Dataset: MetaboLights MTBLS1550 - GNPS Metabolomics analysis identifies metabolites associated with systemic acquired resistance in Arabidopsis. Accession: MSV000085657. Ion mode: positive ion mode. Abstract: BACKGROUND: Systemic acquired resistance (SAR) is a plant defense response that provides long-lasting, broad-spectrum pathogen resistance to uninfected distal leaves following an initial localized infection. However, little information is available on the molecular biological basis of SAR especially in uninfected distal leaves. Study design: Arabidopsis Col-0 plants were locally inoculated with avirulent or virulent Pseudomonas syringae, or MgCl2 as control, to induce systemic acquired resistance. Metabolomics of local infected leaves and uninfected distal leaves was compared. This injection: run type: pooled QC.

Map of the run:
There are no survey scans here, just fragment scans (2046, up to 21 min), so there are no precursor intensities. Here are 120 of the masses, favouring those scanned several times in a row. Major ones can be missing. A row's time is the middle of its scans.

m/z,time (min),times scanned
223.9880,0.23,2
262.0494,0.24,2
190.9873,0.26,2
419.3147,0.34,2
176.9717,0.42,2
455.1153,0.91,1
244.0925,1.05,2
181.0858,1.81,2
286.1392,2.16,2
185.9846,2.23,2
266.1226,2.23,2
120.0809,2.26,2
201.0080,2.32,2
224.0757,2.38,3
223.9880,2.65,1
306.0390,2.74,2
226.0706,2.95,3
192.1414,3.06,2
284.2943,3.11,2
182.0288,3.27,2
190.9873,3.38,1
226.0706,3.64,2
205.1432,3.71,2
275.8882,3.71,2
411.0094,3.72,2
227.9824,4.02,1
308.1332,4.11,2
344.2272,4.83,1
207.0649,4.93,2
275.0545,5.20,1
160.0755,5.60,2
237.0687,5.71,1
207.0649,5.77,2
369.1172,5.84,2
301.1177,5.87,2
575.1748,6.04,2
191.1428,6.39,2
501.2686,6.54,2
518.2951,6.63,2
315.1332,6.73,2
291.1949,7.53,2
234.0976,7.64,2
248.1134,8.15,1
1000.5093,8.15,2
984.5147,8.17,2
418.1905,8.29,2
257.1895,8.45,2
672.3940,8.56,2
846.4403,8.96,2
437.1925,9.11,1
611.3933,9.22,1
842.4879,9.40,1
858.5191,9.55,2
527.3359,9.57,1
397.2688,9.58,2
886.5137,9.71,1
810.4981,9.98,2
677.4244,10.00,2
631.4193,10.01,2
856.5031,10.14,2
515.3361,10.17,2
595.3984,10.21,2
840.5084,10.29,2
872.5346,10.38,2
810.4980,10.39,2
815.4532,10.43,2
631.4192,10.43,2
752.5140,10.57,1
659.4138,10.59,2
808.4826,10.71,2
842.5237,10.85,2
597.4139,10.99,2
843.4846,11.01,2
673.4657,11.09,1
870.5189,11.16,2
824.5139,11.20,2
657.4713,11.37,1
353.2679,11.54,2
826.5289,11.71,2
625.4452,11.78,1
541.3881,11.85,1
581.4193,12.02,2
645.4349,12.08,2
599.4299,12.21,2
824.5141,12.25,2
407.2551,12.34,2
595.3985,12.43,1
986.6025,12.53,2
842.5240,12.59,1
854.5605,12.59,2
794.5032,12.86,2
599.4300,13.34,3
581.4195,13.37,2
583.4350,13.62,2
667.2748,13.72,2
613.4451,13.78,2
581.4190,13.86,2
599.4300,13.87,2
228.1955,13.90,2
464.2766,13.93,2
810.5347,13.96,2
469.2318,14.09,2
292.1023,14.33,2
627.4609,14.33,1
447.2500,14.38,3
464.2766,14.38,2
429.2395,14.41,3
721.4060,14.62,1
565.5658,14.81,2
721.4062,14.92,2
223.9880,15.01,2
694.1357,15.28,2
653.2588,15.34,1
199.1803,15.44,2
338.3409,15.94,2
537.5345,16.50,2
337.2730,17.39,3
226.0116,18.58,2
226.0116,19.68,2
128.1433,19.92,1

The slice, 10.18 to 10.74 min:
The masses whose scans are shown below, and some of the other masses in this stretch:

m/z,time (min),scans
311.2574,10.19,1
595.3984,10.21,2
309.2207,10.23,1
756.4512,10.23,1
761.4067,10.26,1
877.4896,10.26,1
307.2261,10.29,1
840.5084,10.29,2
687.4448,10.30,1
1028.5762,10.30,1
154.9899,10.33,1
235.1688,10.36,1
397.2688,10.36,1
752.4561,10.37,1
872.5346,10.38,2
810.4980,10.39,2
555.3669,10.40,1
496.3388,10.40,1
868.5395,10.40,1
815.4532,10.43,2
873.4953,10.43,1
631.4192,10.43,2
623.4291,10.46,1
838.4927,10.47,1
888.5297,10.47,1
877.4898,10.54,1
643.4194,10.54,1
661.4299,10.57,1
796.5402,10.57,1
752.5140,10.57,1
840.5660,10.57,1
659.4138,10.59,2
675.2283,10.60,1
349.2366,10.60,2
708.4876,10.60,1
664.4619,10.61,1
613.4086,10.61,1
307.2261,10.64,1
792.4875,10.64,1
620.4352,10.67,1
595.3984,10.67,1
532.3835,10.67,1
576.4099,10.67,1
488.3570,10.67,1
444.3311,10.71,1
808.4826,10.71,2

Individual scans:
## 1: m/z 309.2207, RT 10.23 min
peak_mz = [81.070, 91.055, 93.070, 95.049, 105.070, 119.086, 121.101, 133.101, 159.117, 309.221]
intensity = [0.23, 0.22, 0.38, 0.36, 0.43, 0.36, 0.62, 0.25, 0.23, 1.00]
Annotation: Peaks explained: 121.101 C9H13+, 105.070 C8H9+, 93.070 C7H9+. Ion formula C22H29O+; adduct and structure open.

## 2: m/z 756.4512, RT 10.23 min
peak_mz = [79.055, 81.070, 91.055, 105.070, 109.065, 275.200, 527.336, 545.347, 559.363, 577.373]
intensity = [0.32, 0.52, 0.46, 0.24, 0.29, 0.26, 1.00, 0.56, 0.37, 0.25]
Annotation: Fragments: 545.347 C32H49O7+, 91.055 C7H7+, 81.070 C6H9+. Ion formula probably C39H66NO13+.

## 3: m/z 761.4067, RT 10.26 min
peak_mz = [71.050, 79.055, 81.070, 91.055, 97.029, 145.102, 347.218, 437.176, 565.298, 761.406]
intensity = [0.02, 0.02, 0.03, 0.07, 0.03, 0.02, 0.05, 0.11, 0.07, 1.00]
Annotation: Ion formula probably C39H62NaO13+. A better scan would help confirm this.

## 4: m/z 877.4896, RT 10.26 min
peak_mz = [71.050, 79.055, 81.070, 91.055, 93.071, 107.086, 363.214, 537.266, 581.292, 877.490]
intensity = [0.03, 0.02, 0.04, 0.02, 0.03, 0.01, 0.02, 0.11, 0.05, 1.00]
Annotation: Small ions: 107.086 C8H11+, 93.071 C7H9+, 91.055 C7H7+, 81.070 C6H9+, 79.055 C6H7+. Commonly read as 91.055 (benzyl or tropylium), though other structures fit.

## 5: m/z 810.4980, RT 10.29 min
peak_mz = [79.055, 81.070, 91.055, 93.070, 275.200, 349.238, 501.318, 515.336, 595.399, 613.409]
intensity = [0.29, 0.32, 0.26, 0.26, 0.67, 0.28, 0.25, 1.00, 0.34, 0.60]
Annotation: Assigned product ions: 515.336 C31H47O6+, 349.238 C21H33O4+, 93.070 C7H9+, 91.055 C7H7+, 81.070 C6H9+, 79.055 C6H7+. C43H72NO13+; most likely C43H68O13 as [M+NH4]+. No structure assigned.

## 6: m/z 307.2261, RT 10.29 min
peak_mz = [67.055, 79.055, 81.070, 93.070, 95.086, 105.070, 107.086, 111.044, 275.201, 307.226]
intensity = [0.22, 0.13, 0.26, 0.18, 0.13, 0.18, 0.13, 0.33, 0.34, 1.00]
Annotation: Ion formula C19H31O3+; adduct and structure open.
Ranked candidates for C19H30O3 [M+H]+: CCC=CCC1C(=O)C=CC1CCCCCCCC(=O)OC 0.10; not listed 0.90

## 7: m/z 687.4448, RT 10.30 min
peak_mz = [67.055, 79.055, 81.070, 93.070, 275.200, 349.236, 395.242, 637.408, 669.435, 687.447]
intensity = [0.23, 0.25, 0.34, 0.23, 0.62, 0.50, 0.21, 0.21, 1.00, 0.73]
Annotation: Losses from the precursor: H2O to 669.435. Assigned ions: 669.435 C40H61O8+, 275.200 C18H27O2+, 81.070 C6H9+. Ion formula probably C40H63O9+.

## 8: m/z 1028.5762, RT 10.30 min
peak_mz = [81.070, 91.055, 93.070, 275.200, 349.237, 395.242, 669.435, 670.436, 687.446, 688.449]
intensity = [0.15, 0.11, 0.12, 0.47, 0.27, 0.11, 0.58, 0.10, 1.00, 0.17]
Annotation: Small ions: 93.070 C7H9+, 91.055 C7H7+, 81.070 C6H9+.

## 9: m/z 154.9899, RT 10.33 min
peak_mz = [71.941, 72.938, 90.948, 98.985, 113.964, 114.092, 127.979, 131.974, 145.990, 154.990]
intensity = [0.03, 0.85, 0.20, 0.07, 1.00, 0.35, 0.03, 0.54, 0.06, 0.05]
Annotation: Likely inorganic or metal-containing ion.

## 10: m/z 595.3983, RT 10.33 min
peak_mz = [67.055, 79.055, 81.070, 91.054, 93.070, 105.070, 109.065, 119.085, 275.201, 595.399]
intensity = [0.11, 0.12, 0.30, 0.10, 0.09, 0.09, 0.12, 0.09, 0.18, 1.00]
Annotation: Candidate ion formulas, none certain: C37H55O6+ 0.79. Assuming C37H55O6+: assigned product ions: 275.201 C18H27O2+, 109.065 C7H9O+, 91.054 C7H7+, 81.070 C6H9+, 79.055 C6H7+, 67.055 C5H7+.

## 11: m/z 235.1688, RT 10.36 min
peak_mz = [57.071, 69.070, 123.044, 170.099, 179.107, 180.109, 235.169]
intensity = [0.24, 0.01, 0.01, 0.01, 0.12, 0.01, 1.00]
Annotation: Losses from the precursor: C4H8 to 179.107. Assigned ions: 179.107 C11H15O2+, 123.044 C7H7O2+, 57.071 C4H9+. [M+H]+ of C15H22O2, probably 3,5-Ditert-butyl-4-hydroxybenzaldehyde, CC(C)(C)c1cc(C=O)cc(C(C)(C)C)c1O.
Ranked candidates for C15H22O2 [M+H]+: 3,5-Ditert-butyl-4-hydroxybenzaldehyde, CC(C)(C)c1cc(C=O)cc(C(C)(C)C)c1O 0.88; 3,5-Di-tert-butylsalicylaldehyde, CC(C)(C)c1cc(C=O)c(O)c(C(C)(C)C)c1 0.06; not listed 0.06

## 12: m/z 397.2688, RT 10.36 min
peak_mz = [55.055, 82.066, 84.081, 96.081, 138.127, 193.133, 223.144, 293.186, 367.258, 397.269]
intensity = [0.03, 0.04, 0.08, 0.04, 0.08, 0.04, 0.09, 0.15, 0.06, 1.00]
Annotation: Fragment formulas: 293.186 C16H25N2O3+, 223.144 C12H19N2O2+, 84.081 C5H10N+. C21H37N2O5+; most likely C21H36N2O5 as [M+H]+. No structure assigned.

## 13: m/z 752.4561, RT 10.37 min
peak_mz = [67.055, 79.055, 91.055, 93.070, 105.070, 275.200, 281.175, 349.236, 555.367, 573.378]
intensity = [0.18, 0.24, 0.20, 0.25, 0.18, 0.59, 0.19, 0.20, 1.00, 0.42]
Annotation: Assigned product ions: 573.378 C34H53O7+, 555.367 C34H51O6+, 93.070 C7H9+. Ion formula probably C40H66NO12+.

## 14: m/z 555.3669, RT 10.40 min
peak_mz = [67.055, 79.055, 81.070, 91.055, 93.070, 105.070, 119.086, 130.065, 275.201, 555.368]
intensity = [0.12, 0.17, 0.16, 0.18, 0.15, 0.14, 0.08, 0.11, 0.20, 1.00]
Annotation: Ion formula C34H51O6+; adduct and structure open.

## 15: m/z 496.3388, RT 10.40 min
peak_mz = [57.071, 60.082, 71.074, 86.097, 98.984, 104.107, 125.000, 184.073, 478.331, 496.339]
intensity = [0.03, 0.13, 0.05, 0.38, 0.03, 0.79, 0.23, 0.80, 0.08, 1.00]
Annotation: Assigned ions: 184.073 C5H15NO4P+, 104.107 C5H14NO+, 86.097 C5H12N+. Level 3: LPC 16:0 | C24H50NO7P | [M+H]+.

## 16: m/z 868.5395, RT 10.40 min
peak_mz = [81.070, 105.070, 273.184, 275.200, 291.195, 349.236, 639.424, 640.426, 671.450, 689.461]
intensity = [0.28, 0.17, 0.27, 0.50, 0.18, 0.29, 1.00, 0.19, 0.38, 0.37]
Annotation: Peaks explained: 689.461 C40H65O9+, 105.070 C8H9+, 81.070 C6H9+. C46H78NO14+; most likely C46H74O14 as [M+NH4]+. No structure assigned.

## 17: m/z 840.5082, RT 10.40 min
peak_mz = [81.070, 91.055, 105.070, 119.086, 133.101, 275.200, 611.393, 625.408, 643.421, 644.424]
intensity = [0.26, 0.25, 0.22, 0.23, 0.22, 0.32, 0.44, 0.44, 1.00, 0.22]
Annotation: Assigned product ions: 643.421 C38H59O8+, 81.070 C6H9+. C44H74NO14+; most likely C44H70O14 as [M+NH4]+. No structure assigned.

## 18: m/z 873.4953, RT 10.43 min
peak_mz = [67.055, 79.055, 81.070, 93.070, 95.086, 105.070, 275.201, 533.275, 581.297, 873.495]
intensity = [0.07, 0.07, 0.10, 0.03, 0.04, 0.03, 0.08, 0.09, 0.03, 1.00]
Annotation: Appears at about the same time as scan 16, and together they fit one molecule, C46H74O14, as [M+NH4]+ there and [M+Na]+ here. The ion is then C46H74NaO14+.

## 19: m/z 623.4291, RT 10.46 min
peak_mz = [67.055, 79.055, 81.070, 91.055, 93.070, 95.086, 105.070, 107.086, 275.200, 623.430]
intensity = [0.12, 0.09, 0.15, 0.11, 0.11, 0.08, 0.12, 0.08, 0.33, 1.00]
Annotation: Ion formula probably C39H59O6+. This ion alone may not settle the call.

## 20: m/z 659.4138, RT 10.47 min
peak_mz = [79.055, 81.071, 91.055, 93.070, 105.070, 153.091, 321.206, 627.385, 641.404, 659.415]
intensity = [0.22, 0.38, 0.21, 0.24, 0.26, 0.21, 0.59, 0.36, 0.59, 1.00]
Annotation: Fragments: 641.404 C38H57O8+, 321.206 C19H29O4+, 105.070 C8H9+, 93.070 C7H9+, 81.071 C6H9+, 79.055 C6H7+. Ion formula probably C38H59O9+.

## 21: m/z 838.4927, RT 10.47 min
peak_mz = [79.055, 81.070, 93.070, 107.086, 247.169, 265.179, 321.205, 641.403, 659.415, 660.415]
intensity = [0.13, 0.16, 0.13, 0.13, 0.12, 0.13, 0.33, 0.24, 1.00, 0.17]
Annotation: Small ions: 107.086 C8H11+, 93.070 C7H9+, 81.070 C6H9+, 79.055 C6H7+.

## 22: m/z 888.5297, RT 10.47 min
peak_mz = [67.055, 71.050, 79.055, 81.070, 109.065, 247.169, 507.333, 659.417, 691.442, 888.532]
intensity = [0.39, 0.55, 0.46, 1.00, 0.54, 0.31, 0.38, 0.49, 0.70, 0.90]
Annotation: Assigned product ions: 691.442 C39H63O10+, 81.070 C6H9+. C45H78NO16+; most likely C45H74O16 as [M+NH4]+. No structure assigned.

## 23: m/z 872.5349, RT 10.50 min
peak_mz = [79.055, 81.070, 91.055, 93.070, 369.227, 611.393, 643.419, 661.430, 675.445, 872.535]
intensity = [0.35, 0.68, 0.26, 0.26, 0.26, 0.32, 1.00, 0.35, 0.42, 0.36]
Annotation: Small ions: 93.070 C7H9+, 91.055 C7H7+, 81.070 C6H9+, 79.055 C6H7+. Commonly read as 91.055 (benzyl or tropylium), though other structures fit.

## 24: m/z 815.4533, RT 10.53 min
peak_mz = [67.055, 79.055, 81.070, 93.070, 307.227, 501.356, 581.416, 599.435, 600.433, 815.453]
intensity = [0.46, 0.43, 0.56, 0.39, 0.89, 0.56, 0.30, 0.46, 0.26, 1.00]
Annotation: This mass peaks at the same time as that of scan 5, and together they fit one molecule, C43H68O13, as [M+NH4]+ there and [M+Na]+ here. That would make the ion C43H68NaO13+.

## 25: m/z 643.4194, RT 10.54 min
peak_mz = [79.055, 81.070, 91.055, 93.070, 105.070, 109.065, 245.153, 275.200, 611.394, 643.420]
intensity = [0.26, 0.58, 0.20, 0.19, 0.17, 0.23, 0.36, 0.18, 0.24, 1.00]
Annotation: Assigned ions: 611.394 C37H55O7+, 245.153 C16H21O2+, 81.070 C6H9+, 79.055 C6H7+. Ion formula C38H59O8+; adduct and structure open.

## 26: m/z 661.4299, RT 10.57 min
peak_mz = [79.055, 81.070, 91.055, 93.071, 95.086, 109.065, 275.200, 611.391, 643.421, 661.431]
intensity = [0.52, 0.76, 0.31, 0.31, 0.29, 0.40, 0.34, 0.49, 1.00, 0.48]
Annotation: Ion formula C38H61O9+; adduct and structure open.
Ranked candidates for C38H60O9 [M+H]+: Saccharolidin A, CCCCCC1OCOC2(C)C=C(C)C=CC(=O)OC(C(C)C(O)C(C)C(=O)C=CC(C)C(C)O)C(OC)C=CC=C(C)CC1C2O 0.11; not listed 0.89

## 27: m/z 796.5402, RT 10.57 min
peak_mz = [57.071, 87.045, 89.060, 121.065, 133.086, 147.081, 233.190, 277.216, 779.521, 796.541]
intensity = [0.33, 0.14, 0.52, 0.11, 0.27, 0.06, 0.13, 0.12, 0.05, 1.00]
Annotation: Assigned ions: 277.216 C18H29O2+, 233.190 C16H25O+, 133.086 C6H13O3+, 89.060 C4H9O2+, 87.045 C4H7O2+, 57.071 C4H9+. C40H78NO14+; most likely C40H74O14 as [M+NH4]+. No structure assigned. Class: Benzene and substituted derivatives.
Ranked candidates for C40H74O14 [M+NH4]+: Triton X-100.13, CC(C)(C)CC(C)(C)c1ccc(OCCOCCOCCOCCOCCOCCOCCOCCOCCOCCOCCOCCOCCO)cc1 0.48; CCCCCCCCc1ccc(OCCOCCOCCOCCOCCOCCOCCOCCOCCOCCOCCOCCOCCO)cc1 0.15; not listed 0.37

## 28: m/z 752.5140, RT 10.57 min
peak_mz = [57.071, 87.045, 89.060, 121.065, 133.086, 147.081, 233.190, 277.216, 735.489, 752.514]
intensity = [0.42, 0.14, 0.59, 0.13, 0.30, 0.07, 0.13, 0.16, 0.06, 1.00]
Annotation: Assigned product ions: 277.216 C18H29O2+, 233.190 C16H25O+, 133.086 C6H13O3+, 89.060 C4H9O2+, 87.045 C4H7O2+, 57.071 C4H9+. [M+NH4]+ of C38H70O13, probably CC(C)(C)CC(C)(C)c1ccc(OCCOCCOCCOCCOCCOCCOCCOCCOCCOCCOCCOCCO)cc1.
Ranked candidates for C38H70O13 [M+NH4]+: CC(C)(C)CC(C)(C)c1ccc(OCCOCCOCCOCCOCCOCCOCCOCCOCCOCCOCCOCCO)cc1 0.74; CCCCCCCCc1ccc(OCCOCCOCCOCCOCCOCCOCCOCCOCCOCCOCCOCCO)cc1 0.04; not listed 0.22

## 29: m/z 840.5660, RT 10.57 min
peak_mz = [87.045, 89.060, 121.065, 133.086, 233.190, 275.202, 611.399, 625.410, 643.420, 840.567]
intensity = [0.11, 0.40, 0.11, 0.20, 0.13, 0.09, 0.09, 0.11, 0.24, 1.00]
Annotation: Fragments: 233.190 C16H25O+, 133.086 C6H13O3+, 89.060 C4H9O2+, 87.045 C4H7O2+. Ion formula probably C42H82NO15+.
Ranked candidates for C42H78O15 [M+NH4]+: CCCCCCCCc1ccc(OCCOCCOCCOCCOCCOCCOCCOCCOCCOCCOCCOCCOCCOCCO)cc1 0.33; Triton X-100.14, CC(C)(C)CC(C)(C)c1ccc(OCCOCCOCCOCCOCCOCCOCCOCCOCCOCCOCCOCCOCCOCCO)cc1 0.16; not listed 0.51

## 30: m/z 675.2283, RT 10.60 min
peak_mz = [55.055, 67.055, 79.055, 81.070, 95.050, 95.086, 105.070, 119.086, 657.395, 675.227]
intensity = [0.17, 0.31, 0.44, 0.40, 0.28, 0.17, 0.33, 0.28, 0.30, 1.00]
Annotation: Small ions: 105.070 C8H9+, 95.050 C6H7O+, 81.070 C6H9+, 79.055 C6H7+, 67.055 C5H7+.

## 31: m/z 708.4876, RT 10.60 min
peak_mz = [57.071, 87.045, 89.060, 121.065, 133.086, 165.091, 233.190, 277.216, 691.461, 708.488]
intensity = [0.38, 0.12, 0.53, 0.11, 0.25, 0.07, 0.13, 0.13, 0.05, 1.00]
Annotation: Fragment formulas: 89.060 C4H9O2+, 57.071 C4H9+. [M+NH4]+ of C36H66O12, probably Octoxynol-11, CC(C)(C)CC(C)(C)c1ccc(OCCOCCOCCOCCOCCOCCOCCOCCOCCOCCOCCO)cc1. Class: Benzene and substituted derivatives.
Ranked candidates for C36H66O12 [M+NH4]+: Octoxynol-11, CC(C)(C)CC(C)(C)c1ccc(OCCOCCOCCOCCOCCOCCOCCOCCOCCOCCOCCO)cc1 0.75; CCCCCCCCc1ccc(OCCOCCOCCOCCOCCOCCOCCOCCOCCOCCOCCO)cc1 0.03; not listed 0.22

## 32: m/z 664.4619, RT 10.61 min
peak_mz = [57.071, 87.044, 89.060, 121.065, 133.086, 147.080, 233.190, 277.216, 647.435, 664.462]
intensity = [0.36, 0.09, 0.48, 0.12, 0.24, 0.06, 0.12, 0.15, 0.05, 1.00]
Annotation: Assigned ions: 277.216 C18H29O2+, 133.086 C6H13O3+, 89.060 C4H9O2+, 57.071 C4H9+. C34H66NO11+; most likely C34H62O11 as [M+NH4]+. No structure assigned.
Ranked candidates for C34H62O11 [M+NH4]+: Oxtoxynol-10, CC(C)(C)CC(C)(C)c1ccc(OCCOCCOCCOCCOCCOCCOCCOCCOCCOCCO)cc1 0.48; CCCCCCCCc1ccc(OCCOCCOCCOCCOCCOCCOCCOCCOCCOCCO)cc1 0.10; not listed 0.42

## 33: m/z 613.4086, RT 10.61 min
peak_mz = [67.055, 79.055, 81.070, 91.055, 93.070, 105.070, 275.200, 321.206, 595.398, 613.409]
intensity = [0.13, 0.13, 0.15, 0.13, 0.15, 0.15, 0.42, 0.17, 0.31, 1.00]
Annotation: Ion formula probably C37H57O7+. This ion alone may not settle the call.

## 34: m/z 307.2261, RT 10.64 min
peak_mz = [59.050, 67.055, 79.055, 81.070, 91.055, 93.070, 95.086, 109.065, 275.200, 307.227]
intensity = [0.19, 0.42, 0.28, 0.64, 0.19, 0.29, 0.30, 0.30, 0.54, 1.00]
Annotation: Peaks explained: 109.065 C7H9O+, 95.086 C7H11+, 81.070 C6H9+, 67.055 C5H7+. Ion formula C19H31O3+; adduct and structure open.

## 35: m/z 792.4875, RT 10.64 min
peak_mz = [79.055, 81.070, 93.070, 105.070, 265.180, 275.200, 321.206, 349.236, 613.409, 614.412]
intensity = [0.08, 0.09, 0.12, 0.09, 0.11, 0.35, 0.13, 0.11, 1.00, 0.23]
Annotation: [M+NH4]+ of C43H66O12; a weak lead is arabidopside A, CCC=CCC1C(=O)C=CC1CCCCCCCC(=O)OCC(COC1OC(CO)C(O)C(O)C1O)OC(=O)CCCCCC1C=CC(=O)C1CC=CCC or something close to it.
Ranked candidates for C43H66O12 [M+NH4]+: arabidopside A, CCC=CCC1C(=O)C=CC1CCCCCCCC(=O)OCC(COC1OC(CO)C(O)C(O)C1O)OC(=O)CCCCCC1C=CC(=O)C1CC=CCC 0.41; CCC=CCC1C(=O)C=CC1CCCCCCCC(=O)OC(COC(=O)CCCCCC1C=CC(=O)C1CC=CCC)COC1OC(CO)C(O)C(O)C1O (in silico) 0.06; not listed 0.53

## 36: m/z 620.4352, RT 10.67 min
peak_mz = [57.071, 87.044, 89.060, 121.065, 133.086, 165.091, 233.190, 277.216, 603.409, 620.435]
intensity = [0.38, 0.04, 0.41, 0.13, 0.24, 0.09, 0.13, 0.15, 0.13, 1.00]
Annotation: C32H62NO10+; most likely C32H58O10 as [M+NH4]+. No structure assigned.
Ranked candidates for C32H58O10 [M+NH4]+: Igepal CA, CC(C)(C)CC(C)(C)c1ccc(OCCOCCOCCOCCOCCOCCOCCOCCOCCO)cc1 0.48; CCCCCCCCc1ccc(OCCOCCOCCOCCOCCOCCOCCOCCOCCO)cc1 0.10; not listed 0.42

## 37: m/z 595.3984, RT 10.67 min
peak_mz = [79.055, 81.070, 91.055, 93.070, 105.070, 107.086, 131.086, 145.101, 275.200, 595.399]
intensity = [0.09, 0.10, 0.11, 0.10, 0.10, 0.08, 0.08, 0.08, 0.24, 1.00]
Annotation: Candidate ion formulas, none certain: C37H55O6+ 0.82. Assuming C37H55O6+: assigned ions: 275.200 C18H27O2+, 105.070 C8H9+, 91.055 C7H7+, 81.070 C6H9+. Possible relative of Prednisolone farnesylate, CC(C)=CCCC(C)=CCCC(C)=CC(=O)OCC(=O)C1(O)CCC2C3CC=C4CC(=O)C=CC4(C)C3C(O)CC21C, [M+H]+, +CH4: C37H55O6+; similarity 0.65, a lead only.

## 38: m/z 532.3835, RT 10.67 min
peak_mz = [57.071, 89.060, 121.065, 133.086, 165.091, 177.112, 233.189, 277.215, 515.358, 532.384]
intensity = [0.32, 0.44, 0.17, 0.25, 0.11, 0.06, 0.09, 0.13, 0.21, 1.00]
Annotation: Losses from the precursor: NH3 to 515.358. Peaks explained: 515.358 C28H51O8+, 121.065 C8H9O+, 57.071 C4H9+. [M+NH4]+ of C28H50O8, probably CC(C)(C)CC(C)(C)c1ccc(OCCOCCOCCOCCOCCOCCOCCO)cc1.
Ranked candidates for C28H50O8 [M+NH4]+: CC(C)(C)CC(C)(C)c1ccc(OCCOCCOCCOCCOCCOCCOCCO)cc1 0.77; not listed 0.23

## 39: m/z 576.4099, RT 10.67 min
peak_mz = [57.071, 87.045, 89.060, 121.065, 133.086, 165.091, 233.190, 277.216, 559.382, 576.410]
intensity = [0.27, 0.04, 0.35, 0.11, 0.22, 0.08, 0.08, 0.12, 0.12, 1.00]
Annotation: Assigned ions: 89.060 C4H9O2+, 57.071 C4H9+. [M+NH4]+ of C30H54O9; best candidate, uncertain: Anapoe-X-114, CC(C)(C)CC(C)(C)c1ccc(OCCOCCOCCOCCOCCOCCOCCOCCO)cc1.
Ranked candidates for C30H54O9 [M+NH4]+: Anapoe-X-114, CC(C)(C)CC(C)(C)c1ccc(OCCOCCOCCOCCOCCOCCOCCOCCO)cc1 0.52; CCCCCCCCc1ccc(OCCOCCOCCOCCOCCOCCOCCOCCO)cc1 0.11; not listed 0.37

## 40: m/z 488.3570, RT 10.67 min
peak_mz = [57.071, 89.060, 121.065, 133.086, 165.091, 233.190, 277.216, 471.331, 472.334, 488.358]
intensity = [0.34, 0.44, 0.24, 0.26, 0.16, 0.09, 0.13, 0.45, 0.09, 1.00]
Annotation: Losses from the precursor: NH3 to 471.331. Assigned ions: 471.331 C26H47O7+, 121.065 C8H9O+, 57.071 C4H9+. [M+NH4]+ of C26H46O7, probably CC(C)(C)CC(C)(C)c1ccc(OCCOCCOCCOCCOCCOCCO)cc1.
Ranked candidates for C26H46O7 [M+NH4]+: CC(C)(C)CC(C)(C)c1ccc(OCCOCCOCCOCCOCCOCCO)cc1 0.78; not listed 0.22

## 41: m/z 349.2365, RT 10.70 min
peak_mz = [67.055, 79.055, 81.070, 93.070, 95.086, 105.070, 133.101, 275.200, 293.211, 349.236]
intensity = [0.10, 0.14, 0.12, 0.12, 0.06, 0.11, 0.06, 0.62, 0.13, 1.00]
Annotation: Peaks explained: 275.200 C18H27O2+, 79.055 C6H7+. Ion formula C21H33O4+; adduct and structure open.
Ranked candidates for C21H34O5 [M+H-H2O]+: CCC=CCC1C(=O)C=CC1CCCCCCCC(=O)OCC(O)CO 0.21; not listed 0.79

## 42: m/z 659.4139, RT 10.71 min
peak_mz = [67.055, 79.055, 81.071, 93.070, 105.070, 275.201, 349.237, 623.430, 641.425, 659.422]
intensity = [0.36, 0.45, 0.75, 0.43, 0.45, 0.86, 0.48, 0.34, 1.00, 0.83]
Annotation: Small ions: 105.070 C8H9+, 93.070 C7H9+, 81.071 C6H9+, 79.055 C6H7+.

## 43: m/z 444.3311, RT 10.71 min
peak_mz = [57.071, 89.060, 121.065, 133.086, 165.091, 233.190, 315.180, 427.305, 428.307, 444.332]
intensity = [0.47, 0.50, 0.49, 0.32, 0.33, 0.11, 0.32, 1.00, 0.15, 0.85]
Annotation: Losses from the precursor: NH3 to 427.305. Assigned product ions: 427.305 C24H43O6+, 315.180 C16H27O6+, 233.190 C16H25O+, 165.091 C10H13O2+, 121.065 C8H9O+, 57.071 C4H9+. [M+NH4]+ of C24H42O6, probably CC(C)(C)CC(C)(C)c1ccc(OCCOCCOCCOCCOCCO)cc1.
Ranked candidates for C24H42O6 [M+NH4]+: CC(C)(C)CC(C)(C)c1ccc(OCCOCCOCCOCCOCCO)cc1 0.76; not listed 0.24

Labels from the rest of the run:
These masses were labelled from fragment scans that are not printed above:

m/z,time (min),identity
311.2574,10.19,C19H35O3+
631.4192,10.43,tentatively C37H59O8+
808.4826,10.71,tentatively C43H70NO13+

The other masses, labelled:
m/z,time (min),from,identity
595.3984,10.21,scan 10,unassigned
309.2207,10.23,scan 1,C22H29O+
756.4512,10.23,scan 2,tentatively C39H66NO13+
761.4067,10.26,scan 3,tentatively C39H62NaO13+
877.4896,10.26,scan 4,unassigned
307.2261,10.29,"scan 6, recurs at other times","C19H31O3+ (perhaps background, or a peak's tail)"
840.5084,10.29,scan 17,probably C44H70O14 [M+NH4]+
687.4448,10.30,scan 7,tentatively C40H63O9+
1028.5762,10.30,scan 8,unassigned
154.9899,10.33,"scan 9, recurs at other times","probably an inorganic or metal-containing ion (perhaps background, or a peak's tail)"
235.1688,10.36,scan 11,"likely 3,5-Ditert-butyl-4-hydroxybenzaldehyde, C15H22O2 [M+H]+, usually a lab contaminant"
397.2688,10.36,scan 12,probably C21H36N2O5 [M+H]+
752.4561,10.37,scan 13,tentatively C40H66NO12+
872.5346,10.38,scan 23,unassigned
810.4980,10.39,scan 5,probably C43H68O13 [M+NH4]+
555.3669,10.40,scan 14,C34H51O6+
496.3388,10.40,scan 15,"LPC 16:0, C24H50NO7P [M+H]+"
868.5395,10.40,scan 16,probably C46H74O14 [M+NH4]+
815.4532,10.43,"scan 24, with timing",probably [M+Na]+ of the molecule that gives 810.4980 (C43H68O13)
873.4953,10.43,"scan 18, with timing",probably [M+Na]+ of the molecule that gives 868.5395 (C46H74O14)
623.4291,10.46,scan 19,tentatively C39H59O6+
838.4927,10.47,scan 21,unassigned
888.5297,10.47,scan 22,probably C45H74O16 [M+NH4]+
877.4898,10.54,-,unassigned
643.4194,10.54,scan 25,C38H59O8+
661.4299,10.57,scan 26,C38H61O9+
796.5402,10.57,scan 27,"probably C40H74O14 [M+NH4]+, in a PEG-type series, so probably a contaminant"
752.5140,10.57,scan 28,"likely CC(C)(C)CC(C)(C)c1ccc(OCCOCCOCCOCCOCCOCCOCCOCCOCCOCCOCCOCCO)cc1, C38H70O13 [M+NH4]+, usually a lab contaminant"
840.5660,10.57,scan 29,"tentatively C42H82NO15+, in a PEG-type series, so probably a contaminant"
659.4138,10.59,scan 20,tentatively C38H59O9+
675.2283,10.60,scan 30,unassigned
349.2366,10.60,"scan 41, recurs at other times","C21H33O4+ (perhaps background, or a peak's tail)"
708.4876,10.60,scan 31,"likely Octoxynol-11, C36H66O12 [M+NH4]+, usually a lab contaminant"
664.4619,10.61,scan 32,"probably C34H62O11 [M+NH4]+, in a PEG-type series, so probably a contaminant"
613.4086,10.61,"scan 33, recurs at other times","tentatively C37H57O7+ (perhaps background, or a peak's tail)"
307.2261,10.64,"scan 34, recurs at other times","C19H31O3+ (perhaps background, or a peak's tail)"
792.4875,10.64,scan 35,"tentatively arabidopside A or an isomer, C43H66O12 [M+NH4]+"
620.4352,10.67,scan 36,"probably C32H58O10 [M+NH4]+, in a PEG-type series, so probably a contaminant"
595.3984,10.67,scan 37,unassigned
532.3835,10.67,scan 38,"likely CC(C)(C)CC(C)(C)c1ccc(OCCOCCOCCOCCOCCOCCOCCO)cc1, C28H50O8 [M+NH4]+, usually a lab contaminant"
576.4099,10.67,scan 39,"tentatively Anapoe-X-114, C30H54O9 [M+NH4]+, usually a lab contaminant"
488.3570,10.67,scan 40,"likely CC(C)(C)CC(C)(C)c1ccc(OCCOCCOCCOCCOCCOCCO)cc1, C26H46O7 [M+NH4]+, usually a lab contaminant"
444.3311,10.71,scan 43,"likely CC(C)(C)CC(C)(C)c1ccc(OCCOCCOCCOCCOCCO)cc1, C24H42O6 [M+NH4]+, usually a lab contaminant"

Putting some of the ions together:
- At 10.39 min, 2 masses probably come from one molecule, C43H68O13: 810.4980 [M+NH4]+ and 815.4532 [M+Na]+.
- At 10.40 min, 2 masses probably come from one molecule, C46H74O14: 868.5395 [M+NH4]+ and 873.4953 [M+Na]+.